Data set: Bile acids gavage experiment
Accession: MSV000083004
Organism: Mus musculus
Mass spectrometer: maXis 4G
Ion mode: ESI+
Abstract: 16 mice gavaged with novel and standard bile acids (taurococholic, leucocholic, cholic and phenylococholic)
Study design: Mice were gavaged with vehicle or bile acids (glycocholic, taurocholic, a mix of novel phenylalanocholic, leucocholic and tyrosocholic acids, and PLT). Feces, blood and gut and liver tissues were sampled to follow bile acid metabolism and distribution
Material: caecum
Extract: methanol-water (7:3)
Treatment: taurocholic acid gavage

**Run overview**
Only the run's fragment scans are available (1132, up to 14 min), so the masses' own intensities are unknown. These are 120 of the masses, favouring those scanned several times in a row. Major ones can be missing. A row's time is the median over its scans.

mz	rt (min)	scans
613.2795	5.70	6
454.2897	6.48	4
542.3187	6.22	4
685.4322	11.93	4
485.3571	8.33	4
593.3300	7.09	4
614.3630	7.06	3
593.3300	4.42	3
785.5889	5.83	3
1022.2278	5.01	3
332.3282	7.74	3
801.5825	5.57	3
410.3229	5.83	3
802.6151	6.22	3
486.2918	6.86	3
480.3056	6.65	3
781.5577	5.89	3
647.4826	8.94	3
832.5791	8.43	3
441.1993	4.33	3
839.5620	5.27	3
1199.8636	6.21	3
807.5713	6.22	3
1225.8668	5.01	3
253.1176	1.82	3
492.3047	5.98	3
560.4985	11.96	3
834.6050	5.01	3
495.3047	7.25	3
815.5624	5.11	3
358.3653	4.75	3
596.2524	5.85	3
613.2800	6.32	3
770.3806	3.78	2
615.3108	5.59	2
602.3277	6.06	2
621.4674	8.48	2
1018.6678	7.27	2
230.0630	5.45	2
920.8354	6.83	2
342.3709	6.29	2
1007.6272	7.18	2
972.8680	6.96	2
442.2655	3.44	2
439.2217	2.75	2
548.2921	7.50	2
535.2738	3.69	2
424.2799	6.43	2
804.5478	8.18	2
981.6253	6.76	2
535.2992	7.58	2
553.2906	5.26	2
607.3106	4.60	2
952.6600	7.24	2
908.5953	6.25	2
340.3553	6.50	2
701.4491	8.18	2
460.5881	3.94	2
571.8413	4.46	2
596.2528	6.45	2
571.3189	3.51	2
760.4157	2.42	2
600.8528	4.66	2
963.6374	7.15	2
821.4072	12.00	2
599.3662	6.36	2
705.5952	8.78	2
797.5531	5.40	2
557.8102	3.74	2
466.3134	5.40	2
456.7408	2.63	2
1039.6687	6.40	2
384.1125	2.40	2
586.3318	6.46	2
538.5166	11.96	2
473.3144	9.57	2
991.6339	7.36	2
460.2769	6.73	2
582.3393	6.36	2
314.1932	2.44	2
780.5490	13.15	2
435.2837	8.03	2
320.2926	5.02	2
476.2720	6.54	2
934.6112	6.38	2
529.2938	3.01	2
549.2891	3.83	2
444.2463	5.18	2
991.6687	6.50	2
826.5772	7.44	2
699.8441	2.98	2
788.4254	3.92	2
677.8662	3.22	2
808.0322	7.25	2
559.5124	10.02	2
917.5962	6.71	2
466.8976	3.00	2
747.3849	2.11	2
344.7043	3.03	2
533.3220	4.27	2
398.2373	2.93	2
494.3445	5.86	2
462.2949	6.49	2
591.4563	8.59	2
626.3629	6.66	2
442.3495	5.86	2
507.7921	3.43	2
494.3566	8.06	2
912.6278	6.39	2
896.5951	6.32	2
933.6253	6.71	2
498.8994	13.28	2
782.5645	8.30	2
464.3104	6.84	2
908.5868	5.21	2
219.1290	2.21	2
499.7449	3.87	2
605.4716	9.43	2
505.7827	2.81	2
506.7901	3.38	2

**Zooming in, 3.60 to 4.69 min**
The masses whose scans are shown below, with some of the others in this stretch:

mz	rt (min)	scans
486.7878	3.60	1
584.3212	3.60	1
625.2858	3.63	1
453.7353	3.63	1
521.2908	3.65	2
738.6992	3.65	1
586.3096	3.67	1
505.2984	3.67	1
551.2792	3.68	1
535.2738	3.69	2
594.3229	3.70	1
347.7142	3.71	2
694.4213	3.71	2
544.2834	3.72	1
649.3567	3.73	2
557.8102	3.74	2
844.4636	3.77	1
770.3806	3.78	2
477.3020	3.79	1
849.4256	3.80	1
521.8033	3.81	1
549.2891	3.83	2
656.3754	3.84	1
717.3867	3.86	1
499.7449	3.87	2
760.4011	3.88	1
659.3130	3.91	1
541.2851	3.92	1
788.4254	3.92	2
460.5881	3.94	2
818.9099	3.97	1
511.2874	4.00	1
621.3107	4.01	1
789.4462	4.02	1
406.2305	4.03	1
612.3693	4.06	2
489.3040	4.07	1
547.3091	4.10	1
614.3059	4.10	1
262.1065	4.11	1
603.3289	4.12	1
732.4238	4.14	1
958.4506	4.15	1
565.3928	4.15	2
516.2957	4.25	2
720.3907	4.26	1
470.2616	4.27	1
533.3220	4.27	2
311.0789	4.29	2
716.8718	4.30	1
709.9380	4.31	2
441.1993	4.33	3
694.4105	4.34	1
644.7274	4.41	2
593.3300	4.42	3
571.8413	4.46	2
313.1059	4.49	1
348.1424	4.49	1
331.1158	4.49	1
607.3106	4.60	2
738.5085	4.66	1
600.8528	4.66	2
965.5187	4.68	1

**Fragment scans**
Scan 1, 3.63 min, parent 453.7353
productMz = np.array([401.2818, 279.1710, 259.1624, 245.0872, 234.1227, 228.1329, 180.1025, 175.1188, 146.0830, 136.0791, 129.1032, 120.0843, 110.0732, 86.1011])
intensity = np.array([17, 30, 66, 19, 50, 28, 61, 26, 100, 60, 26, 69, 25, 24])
Small ions: 129.1032 C6H13N2O+.

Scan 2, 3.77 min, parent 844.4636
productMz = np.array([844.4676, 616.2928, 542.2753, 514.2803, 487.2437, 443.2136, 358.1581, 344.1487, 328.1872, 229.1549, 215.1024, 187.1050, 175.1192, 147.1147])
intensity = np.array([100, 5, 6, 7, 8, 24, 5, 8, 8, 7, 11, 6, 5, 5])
Not annotated.

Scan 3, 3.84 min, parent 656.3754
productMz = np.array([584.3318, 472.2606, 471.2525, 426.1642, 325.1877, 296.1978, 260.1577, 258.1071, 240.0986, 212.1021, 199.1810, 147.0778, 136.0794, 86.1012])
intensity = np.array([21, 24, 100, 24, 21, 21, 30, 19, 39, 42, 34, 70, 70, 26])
Unknown.

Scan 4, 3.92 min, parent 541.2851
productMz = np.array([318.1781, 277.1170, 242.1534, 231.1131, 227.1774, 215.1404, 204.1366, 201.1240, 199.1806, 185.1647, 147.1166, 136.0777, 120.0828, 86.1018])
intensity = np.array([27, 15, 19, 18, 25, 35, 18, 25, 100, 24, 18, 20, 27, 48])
Small ions: 147.1166 C11H15+.

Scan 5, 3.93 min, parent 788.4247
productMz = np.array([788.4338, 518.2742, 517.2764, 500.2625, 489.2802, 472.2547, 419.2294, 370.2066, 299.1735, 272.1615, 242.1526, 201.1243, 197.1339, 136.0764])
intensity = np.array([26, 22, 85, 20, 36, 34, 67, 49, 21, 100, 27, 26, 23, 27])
Tentative composition C37H58N9O10+. Estimated probability 0.53.
Fragment ions:
  788.4338 = C37H58N9O10+ precursor
  201.1243 = C9H17N2O3+
  197.1339 = C15H17+
  136.0764 = C8H10NO+

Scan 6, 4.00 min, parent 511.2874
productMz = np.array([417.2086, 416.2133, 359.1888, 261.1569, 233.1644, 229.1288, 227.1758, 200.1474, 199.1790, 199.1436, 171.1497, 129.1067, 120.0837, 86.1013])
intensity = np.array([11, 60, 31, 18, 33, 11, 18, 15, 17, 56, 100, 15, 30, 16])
Likely formula C26H40N4O5 ([M+Na]+, ion C26H40N4NaO5+). This ion alone may not settle the call. Estimated probability 0.76.
Fragment ions:
  359.1888 = C24H25NO2+•
  233.1644 = C14H21N2O+
  227.1758 = C12H23N2O2+
  199.1436 = C10H19N2O2+
  171.1497 = C9H19N2O+

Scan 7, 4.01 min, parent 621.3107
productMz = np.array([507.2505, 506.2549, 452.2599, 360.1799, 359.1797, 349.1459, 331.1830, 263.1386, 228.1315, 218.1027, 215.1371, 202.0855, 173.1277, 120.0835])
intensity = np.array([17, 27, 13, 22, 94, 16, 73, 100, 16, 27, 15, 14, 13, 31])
Likely formula C30H44N4O10 ([M+H]+, ion C30H45N4O10+). A better scan would help confirm this. Estimated probability 0.84.
Fragment ions:
  507.2505 = C29H35N2O6+
  506.2549 = C28H34N4O5+•
  452.2599 = C19H38N3O9+
  331.1830 = C10H27N4O8+
  263.1386 = C14H19N2O3+
  218.1027 = C9H16NO5+
  173.1277 = C8H17N2O2+

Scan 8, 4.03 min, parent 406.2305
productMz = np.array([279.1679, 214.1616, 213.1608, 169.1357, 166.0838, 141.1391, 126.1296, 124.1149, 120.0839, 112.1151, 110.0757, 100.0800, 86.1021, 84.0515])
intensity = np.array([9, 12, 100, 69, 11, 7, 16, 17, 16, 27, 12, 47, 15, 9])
Tentative composition C21H32N3O5+. A better scan would help confirm this. Much of the strong signal is not assigned to this ion.

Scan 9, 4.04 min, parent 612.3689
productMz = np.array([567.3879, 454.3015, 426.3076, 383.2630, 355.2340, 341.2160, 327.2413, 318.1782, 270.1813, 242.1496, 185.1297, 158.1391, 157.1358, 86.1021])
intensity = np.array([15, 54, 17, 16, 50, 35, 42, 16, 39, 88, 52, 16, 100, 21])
Likely formula C28H49N7O8 ([M+H]+, ion C28H50N7O8+). A better scan would help confirm this. Estimated probability 0.76.
Fragment ions:
  318.1782 = C12H24N5O5+
  270.1813 = C13H24N3O3+
  242.1496 = C11H20N3O3+
  185.1297 = C9H17N2O2+

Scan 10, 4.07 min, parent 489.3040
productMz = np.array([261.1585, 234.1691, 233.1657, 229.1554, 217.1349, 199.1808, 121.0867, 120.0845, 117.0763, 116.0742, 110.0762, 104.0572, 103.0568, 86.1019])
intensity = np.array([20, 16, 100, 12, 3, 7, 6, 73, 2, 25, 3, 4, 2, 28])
Comes out with scan 6, and together they fit one molecule, C26H40N4O5, as [M+Na]+ there and [M+H]+ here. So this ion is probably C26H41N4O5+.

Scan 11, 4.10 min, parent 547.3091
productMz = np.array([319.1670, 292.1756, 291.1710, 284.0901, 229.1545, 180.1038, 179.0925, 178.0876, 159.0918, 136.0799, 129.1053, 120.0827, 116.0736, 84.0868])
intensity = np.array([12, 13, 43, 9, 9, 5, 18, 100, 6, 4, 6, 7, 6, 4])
Likely formula C28H42N4O7 ([M+H]+, ion C28H43N4O7+).

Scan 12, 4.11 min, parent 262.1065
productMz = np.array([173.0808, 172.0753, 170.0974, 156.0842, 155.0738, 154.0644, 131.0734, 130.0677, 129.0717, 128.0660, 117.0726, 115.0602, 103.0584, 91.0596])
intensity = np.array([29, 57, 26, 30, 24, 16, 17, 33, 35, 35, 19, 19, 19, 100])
Small ions: 170.0974 C12H12N+.

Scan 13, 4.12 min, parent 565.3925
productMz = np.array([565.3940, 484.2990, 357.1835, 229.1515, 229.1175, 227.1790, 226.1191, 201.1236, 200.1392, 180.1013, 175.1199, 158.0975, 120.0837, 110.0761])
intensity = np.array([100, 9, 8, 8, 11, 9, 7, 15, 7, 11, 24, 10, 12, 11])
Composition C30H53N4O6+; not identified further. A better scan would help confirm this.

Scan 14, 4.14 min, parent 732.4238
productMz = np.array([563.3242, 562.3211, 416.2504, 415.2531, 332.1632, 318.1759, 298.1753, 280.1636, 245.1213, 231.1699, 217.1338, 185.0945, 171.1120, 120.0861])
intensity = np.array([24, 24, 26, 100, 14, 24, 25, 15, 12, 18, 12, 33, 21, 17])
Likely formula C36H57N7O9 ([M+H]+, ion C36H58N7O9+). Estimated probability 0.84.
Fragment ions:
  563.3242 = C31H47O9+
  562.3211 = C23H44N7O9+
  416.2504 = C18H34N5O6+
  231.1699 = C11H23N2O3+
  217.1338 = C13H17N2O+
  185.0945 = C11H11N3+•

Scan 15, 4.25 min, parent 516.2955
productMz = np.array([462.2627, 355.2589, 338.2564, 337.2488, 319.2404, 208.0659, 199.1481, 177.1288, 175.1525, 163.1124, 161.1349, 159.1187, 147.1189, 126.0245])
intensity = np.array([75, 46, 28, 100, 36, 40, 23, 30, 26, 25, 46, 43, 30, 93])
Composition C26H46NO7S+; not identified further. A better scan would help confirm this.

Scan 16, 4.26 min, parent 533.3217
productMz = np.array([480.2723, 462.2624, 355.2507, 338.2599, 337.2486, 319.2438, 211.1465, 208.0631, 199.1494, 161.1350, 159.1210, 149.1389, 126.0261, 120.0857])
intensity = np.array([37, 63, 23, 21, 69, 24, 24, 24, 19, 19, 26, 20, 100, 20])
Composition C26H49N2O7S+; not identified further.

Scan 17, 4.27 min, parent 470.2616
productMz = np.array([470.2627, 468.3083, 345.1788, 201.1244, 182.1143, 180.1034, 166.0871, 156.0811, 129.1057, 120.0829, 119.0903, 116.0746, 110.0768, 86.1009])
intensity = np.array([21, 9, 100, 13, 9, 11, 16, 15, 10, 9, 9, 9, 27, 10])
Small ions: 166.0871 C9H12NO2+, 156.0811 C11H10N+.

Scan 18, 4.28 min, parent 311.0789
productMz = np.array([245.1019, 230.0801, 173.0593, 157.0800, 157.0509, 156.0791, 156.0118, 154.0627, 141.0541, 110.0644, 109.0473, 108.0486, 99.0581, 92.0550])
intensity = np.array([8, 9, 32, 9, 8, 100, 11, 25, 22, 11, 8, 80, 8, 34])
Likely Sulfadimethoxine, COc1cc(NS(=O)(=O)c2ccc(N)cc2)nc(OC)n1 (C12H14N4O4S, [M+H]+). Estimated probability 0.78. Class: Benzene and substituted derivatives.
Candidates for C12H14N4O4S [M+H]+, with the chance of each:
  Sulfadimethoxine, COc1cc(NS(=O)(=O)c2ccc(N)cc2)nc(OC)n1, p=78%
  Sulfadoxine, COc1ncnc(NS(=O)(=O)c2ccc(N)cc2)c1OC, p=8%
  sulphamoprine, COc1cc(OC)nc(NS(=O)(=O)c2ccc(N)cc2)n1, p=7%
  not listed, p=7%
Fragment ions:
  157.0509 = C8H5N4+
  156.0118 = C6H6NO2S+
  154.0627 = C8H10O3+•
  141.0541 = C7H9O3+
  108.0486 = C3H10NOS+

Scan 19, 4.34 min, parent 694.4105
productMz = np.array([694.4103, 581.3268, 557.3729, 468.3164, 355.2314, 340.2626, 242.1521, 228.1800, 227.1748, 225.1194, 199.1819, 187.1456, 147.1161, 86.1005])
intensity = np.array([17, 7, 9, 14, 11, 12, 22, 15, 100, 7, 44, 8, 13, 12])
Not annotated.

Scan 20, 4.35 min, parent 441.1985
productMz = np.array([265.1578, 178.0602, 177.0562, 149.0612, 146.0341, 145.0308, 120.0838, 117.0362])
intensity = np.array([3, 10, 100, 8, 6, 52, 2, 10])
Composition C24H29N2O6+; not identified further. A better scan would help confirm this.

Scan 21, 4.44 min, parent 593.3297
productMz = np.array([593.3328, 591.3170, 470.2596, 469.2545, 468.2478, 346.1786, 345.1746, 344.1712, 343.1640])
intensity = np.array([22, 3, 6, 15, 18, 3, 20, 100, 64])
Likely formula C33H44N4O6 ([M+H]+, ion C33H45N4O6+). Estimated probability 0.73. Class: Tetrapyrroles and derivatives.
Candidates for C33H44N4O6 [M+H]+, with the chance of each:
  CCC1=C(C)C(Cc2[nH]c(C=C3N=C(CC4NC(=O)C(C)C4CC)C(C)=C3CCC(=O)O)c(CCC(=O)O)c2C)NC1=O (in silico), p=16%
  not listed, p=84%
Fragment ions:
  593.3328 = C33H45N4O6+ precursor
  468.2478 = C26H34N3O5+
  344.1712 = C14H24N4O6+•
  343.1640 = C19H23N2O4+

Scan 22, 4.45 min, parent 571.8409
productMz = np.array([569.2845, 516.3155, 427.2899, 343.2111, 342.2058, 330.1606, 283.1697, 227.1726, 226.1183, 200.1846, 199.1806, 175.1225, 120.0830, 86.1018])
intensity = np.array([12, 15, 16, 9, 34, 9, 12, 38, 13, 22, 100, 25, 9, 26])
Unassigned.

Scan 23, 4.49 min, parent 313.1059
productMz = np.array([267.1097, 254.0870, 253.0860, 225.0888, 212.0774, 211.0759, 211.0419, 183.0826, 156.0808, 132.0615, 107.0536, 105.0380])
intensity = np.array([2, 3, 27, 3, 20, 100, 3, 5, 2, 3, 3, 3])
Tentative composition C18H17O5+. A better scan would help confirm this. Estimated probability 0.80.
Fragment ions:
  253.0860 = C16H13O3+
  211.0759 = C14H11O2+

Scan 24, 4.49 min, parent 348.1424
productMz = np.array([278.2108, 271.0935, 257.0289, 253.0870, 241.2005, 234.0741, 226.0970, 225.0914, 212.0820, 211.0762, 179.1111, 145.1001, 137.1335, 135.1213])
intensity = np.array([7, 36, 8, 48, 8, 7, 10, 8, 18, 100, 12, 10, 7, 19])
Tentative composition C18H22NO6+. Estimated probability 0.80.
Fragment ions:
  253.0870 = C16H13O3+
  225.0914 = C15H13O2+
  211.0762 = C14H11O2+
  137.1335 = C10H17+

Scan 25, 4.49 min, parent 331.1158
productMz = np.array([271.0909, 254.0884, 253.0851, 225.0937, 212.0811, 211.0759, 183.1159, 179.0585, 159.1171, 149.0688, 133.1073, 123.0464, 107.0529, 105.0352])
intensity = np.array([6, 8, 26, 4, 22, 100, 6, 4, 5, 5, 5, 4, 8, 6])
Tentative composition C18H19O6+. This ion alone may not settle the call. Estimated probability 0.72.
Fragment ions:
  253.0851 = C16H13O3+
  211.0759 = C14H11O2+
  159.1171 = C12H15+

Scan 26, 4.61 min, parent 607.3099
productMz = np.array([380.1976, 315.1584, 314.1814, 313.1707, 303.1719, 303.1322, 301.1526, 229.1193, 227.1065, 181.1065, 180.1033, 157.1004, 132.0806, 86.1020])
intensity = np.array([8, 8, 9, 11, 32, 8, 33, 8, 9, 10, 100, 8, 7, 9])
Tentative composition C33H43N4O7+. A better scan would help confirm this.

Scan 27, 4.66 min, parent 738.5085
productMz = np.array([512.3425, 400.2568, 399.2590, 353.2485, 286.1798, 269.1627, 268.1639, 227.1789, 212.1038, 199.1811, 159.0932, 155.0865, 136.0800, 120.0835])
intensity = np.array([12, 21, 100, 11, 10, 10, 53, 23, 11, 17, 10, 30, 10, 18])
Likely formula C37H67N7O8 ([M+H]+, ion C37H68N7O8+). A better scan would help confirm this. Estimated probability 0.80.
Fragment ions:
  400.2568 = C18H34N5O5+
  353.2485 = C24H33O2+
  286.1798 = C18H24NO2+
  227.1789 = C17H23+
  212.1038 = C9H14N3O3+
  199.1811 = C11H23N2O+
  155.0865 = C12H11+

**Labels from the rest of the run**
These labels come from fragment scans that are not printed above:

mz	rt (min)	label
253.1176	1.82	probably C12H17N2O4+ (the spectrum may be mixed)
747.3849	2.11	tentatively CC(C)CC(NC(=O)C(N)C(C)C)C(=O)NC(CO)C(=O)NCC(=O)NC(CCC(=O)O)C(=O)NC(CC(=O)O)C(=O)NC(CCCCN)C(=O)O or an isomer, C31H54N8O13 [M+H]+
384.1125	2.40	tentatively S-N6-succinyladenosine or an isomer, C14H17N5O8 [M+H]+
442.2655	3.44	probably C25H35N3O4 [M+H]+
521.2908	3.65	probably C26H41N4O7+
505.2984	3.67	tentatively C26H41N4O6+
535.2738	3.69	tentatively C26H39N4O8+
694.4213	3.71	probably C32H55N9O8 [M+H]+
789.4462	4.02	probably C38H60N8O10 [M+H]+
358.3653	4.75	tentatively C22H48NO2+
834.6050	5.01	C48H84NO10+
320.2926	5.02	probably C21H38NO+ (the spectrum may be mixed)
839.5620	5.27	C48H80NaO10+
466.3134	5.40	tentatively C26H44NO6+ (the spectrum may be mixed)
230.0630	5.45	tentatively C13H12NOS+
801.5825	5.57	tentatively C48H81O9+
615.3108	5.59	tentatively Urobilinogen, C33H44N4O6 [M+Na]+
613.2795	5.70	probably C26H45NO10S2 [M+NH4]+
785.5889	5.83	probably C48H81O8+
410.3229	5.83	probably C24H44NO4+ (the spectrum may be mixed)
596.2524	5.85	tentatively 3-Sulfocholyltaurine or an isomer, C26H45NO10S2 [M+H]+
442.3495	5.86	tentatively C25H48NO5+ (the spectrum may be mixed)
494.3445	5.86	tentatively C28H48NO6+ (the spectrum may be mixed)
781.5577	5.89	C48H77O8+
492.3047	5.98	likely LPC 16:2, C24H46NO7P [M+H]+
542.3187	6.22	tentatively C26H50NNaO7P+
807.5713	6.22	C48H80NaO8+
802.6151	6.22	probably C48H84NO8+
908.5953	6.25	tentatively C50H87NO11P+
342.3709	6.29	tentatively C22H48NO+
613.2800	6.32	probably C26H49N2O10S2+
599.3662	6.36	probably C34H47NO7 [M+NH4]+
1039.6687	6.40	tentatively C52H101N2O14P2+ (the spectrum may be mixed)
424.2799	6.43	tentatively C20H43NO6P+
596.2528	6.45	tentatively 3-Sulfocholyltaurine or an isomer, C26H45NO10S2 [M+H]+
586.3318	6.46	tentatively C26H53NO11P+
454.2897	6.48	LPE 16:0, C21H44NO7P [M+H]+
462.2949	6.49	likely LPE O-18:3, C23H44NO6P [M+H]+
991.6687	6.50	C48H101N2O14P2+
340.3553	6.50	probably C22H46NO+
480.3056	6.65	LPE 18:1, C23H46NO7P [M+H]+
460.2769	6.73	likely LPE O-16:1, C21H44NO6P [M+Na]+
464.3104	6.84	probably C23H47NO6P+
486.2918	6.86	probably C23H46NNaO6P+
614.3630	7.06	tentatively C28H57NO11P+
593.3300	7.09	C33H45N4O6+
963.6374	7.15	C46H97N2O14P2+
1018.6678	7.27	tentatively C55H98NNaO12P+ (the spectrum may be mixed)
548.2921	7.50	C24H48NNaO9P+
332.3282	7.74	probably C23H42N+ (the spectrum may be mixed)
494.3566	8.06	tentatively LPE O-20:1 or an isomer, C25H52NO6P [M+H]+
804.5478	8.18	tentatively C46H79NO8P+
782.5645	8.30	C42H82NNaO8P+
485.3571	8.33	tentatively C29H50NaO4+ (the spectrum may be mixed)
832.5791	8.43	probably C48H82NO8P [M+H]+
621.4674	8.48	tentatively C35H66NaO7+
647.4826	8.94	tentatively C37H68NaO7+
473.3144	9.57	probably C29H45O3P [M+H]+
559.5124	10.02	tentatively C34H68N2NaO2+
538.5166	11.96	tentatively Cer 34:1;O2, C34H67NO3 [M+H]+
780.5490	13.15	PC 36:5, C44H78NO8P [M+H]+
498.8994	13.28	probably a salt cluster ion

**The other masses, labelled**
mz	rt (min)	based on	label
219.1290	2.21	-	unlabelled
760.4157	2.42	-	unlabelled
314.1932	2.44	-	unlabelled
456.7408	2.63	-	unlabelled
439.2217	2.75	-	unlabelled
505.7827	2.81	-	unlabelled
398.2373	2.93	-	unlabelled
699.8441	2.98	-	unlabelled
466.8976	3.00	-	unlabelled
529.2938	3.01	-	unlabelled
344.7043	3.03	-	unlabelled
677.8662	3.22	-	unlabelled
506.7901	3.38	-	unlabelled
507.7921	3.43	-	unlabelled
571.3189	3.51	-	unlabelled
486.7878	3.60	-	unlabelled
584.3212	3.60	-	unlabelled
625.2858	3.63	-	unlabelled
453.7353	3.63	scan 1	unlabelled
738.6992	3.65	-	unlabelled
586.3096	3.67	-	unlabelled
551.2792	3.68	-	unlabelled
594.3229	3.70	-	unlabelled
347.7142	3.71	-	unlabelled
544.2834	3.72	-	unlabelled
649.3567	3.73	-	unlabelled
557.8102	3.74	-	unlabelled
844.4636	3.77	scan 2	unlabelled
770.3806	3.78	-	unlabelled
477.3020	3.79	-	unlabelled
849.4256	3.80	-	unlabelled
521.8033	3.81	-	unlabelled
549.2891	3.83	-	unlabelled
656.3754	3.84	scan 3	unlabelled
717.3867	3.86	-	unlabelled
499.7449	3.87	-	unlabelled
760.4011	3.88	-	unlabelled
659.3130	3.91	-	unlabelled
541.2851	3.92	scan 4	unlabelled
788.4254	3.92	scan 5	tentatively C37H58N9O10+
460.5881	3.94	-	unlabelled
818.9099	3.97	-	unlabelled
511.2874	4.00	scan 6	probably C26H40N4O5 [M+Na]+
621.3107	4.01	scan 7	probably C30H44N4O10 [M+H]+
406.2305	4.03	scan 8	tentatively C21H32N3O5+ (the spectrum may be mixed)
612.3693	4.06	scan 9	probably C28H49N7O8 [M+H]+
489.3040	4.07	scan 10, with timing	probably [M+H]+ of the molecule that gives 511.2874 (C26H40N4O5)
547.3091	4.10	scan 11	probably C28H42N4O7 [M+H]+
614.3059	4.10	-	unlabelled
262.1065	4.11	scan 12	unlabelled
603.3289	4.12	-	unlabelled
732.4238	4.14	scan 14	probably C36H57N7O9 [M+H]+
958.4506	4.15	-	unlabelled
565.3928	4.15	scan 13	probably C30H53N4O6+
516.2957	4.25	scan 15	probably C26H46NO7S+
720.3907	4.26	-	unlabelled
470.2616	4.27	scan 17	unlabelled
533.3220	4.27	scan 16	probably C26H49N2O7S+
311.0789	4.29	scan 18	likely Sulfadimethoxine, C12H14N4O4S [M+H]+, often an added standard
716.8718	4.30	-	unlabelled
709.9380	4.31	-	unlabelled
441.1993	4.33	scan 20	probably C24H29N2O6+
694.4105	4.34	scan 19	unlabelled
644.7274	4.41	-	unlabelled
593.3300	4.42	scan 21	probably C33H44N4O6 [M+H]+
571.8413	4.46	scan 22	unlabelled
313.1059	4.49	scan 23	tentatively C18H17O5+
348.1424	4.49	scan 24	tentatively C18H22NO6+
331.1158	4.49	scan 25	tentatively C18H19O6+
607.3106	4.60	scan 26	tentatively C33H43N4O7+
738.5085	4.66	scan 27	probably C37H67N7O8 [M+H]+
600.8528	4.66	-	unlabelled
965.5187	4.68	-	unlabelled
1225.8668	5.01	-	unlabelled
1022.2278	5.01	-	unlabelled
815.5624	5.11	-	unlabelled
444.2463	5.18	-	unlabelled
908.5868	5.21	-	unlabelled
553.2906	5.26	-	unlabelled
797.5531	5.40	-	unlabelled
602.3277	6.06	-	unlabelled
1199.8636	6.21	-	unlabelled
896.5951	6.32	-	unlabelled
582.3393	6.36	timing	probably [M+H]+ of the molecule that gives 599.3662 (C34H47NO7)
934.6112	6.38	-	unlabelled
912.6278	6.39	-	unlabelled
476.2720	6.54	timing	probably [M+Na]+ of the molecule that gives 454.2897 (LPE 16:0)
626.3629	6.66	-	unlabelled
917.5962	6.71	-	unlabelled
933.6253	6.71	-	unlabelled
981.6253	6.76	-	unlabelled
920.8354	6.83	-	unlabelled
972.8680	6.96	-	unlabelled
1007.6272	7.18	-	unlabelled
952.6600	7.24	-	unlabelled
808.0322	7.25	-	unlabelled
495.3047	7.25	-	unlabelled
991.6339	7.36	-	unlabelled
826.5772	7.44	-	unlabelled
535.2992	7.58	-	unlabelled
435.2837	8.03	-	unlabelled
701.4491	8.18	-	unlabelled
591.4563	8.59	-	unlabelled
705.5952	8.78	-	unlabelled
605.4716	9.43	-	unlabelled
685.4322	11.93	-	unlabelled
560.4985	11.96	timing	probably [M+Na]+ of the molecule that gives 538.5166 (tentatively Cer 34:1;O2)
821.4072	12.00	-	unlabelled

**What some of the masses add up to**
- At 4.00 min, 2 masses probably come from one molecule, C26H40N4O5: 511.2874 [M+Na]+ and 489.3040 [M+H]+.
- At 6.36 min, 2 masses probably come from one molecule, C34H47NO7: 599.3662 [M+NH4]+ and 582.3393 [M+H]+.
- At 6.48 min, 2 masses probably come from one molecule, LPE 16:0 (C21H44NO7P): 454.2897 [M+H]+ and 476.2720 [M+Na]+.
- At 11.96 min, 2 masses probably come from one molecule, tentatively Cer 34:1;O2 (C34H67NO3): 538.5166 [M+H]+ and 560.4985 [M+Na]+.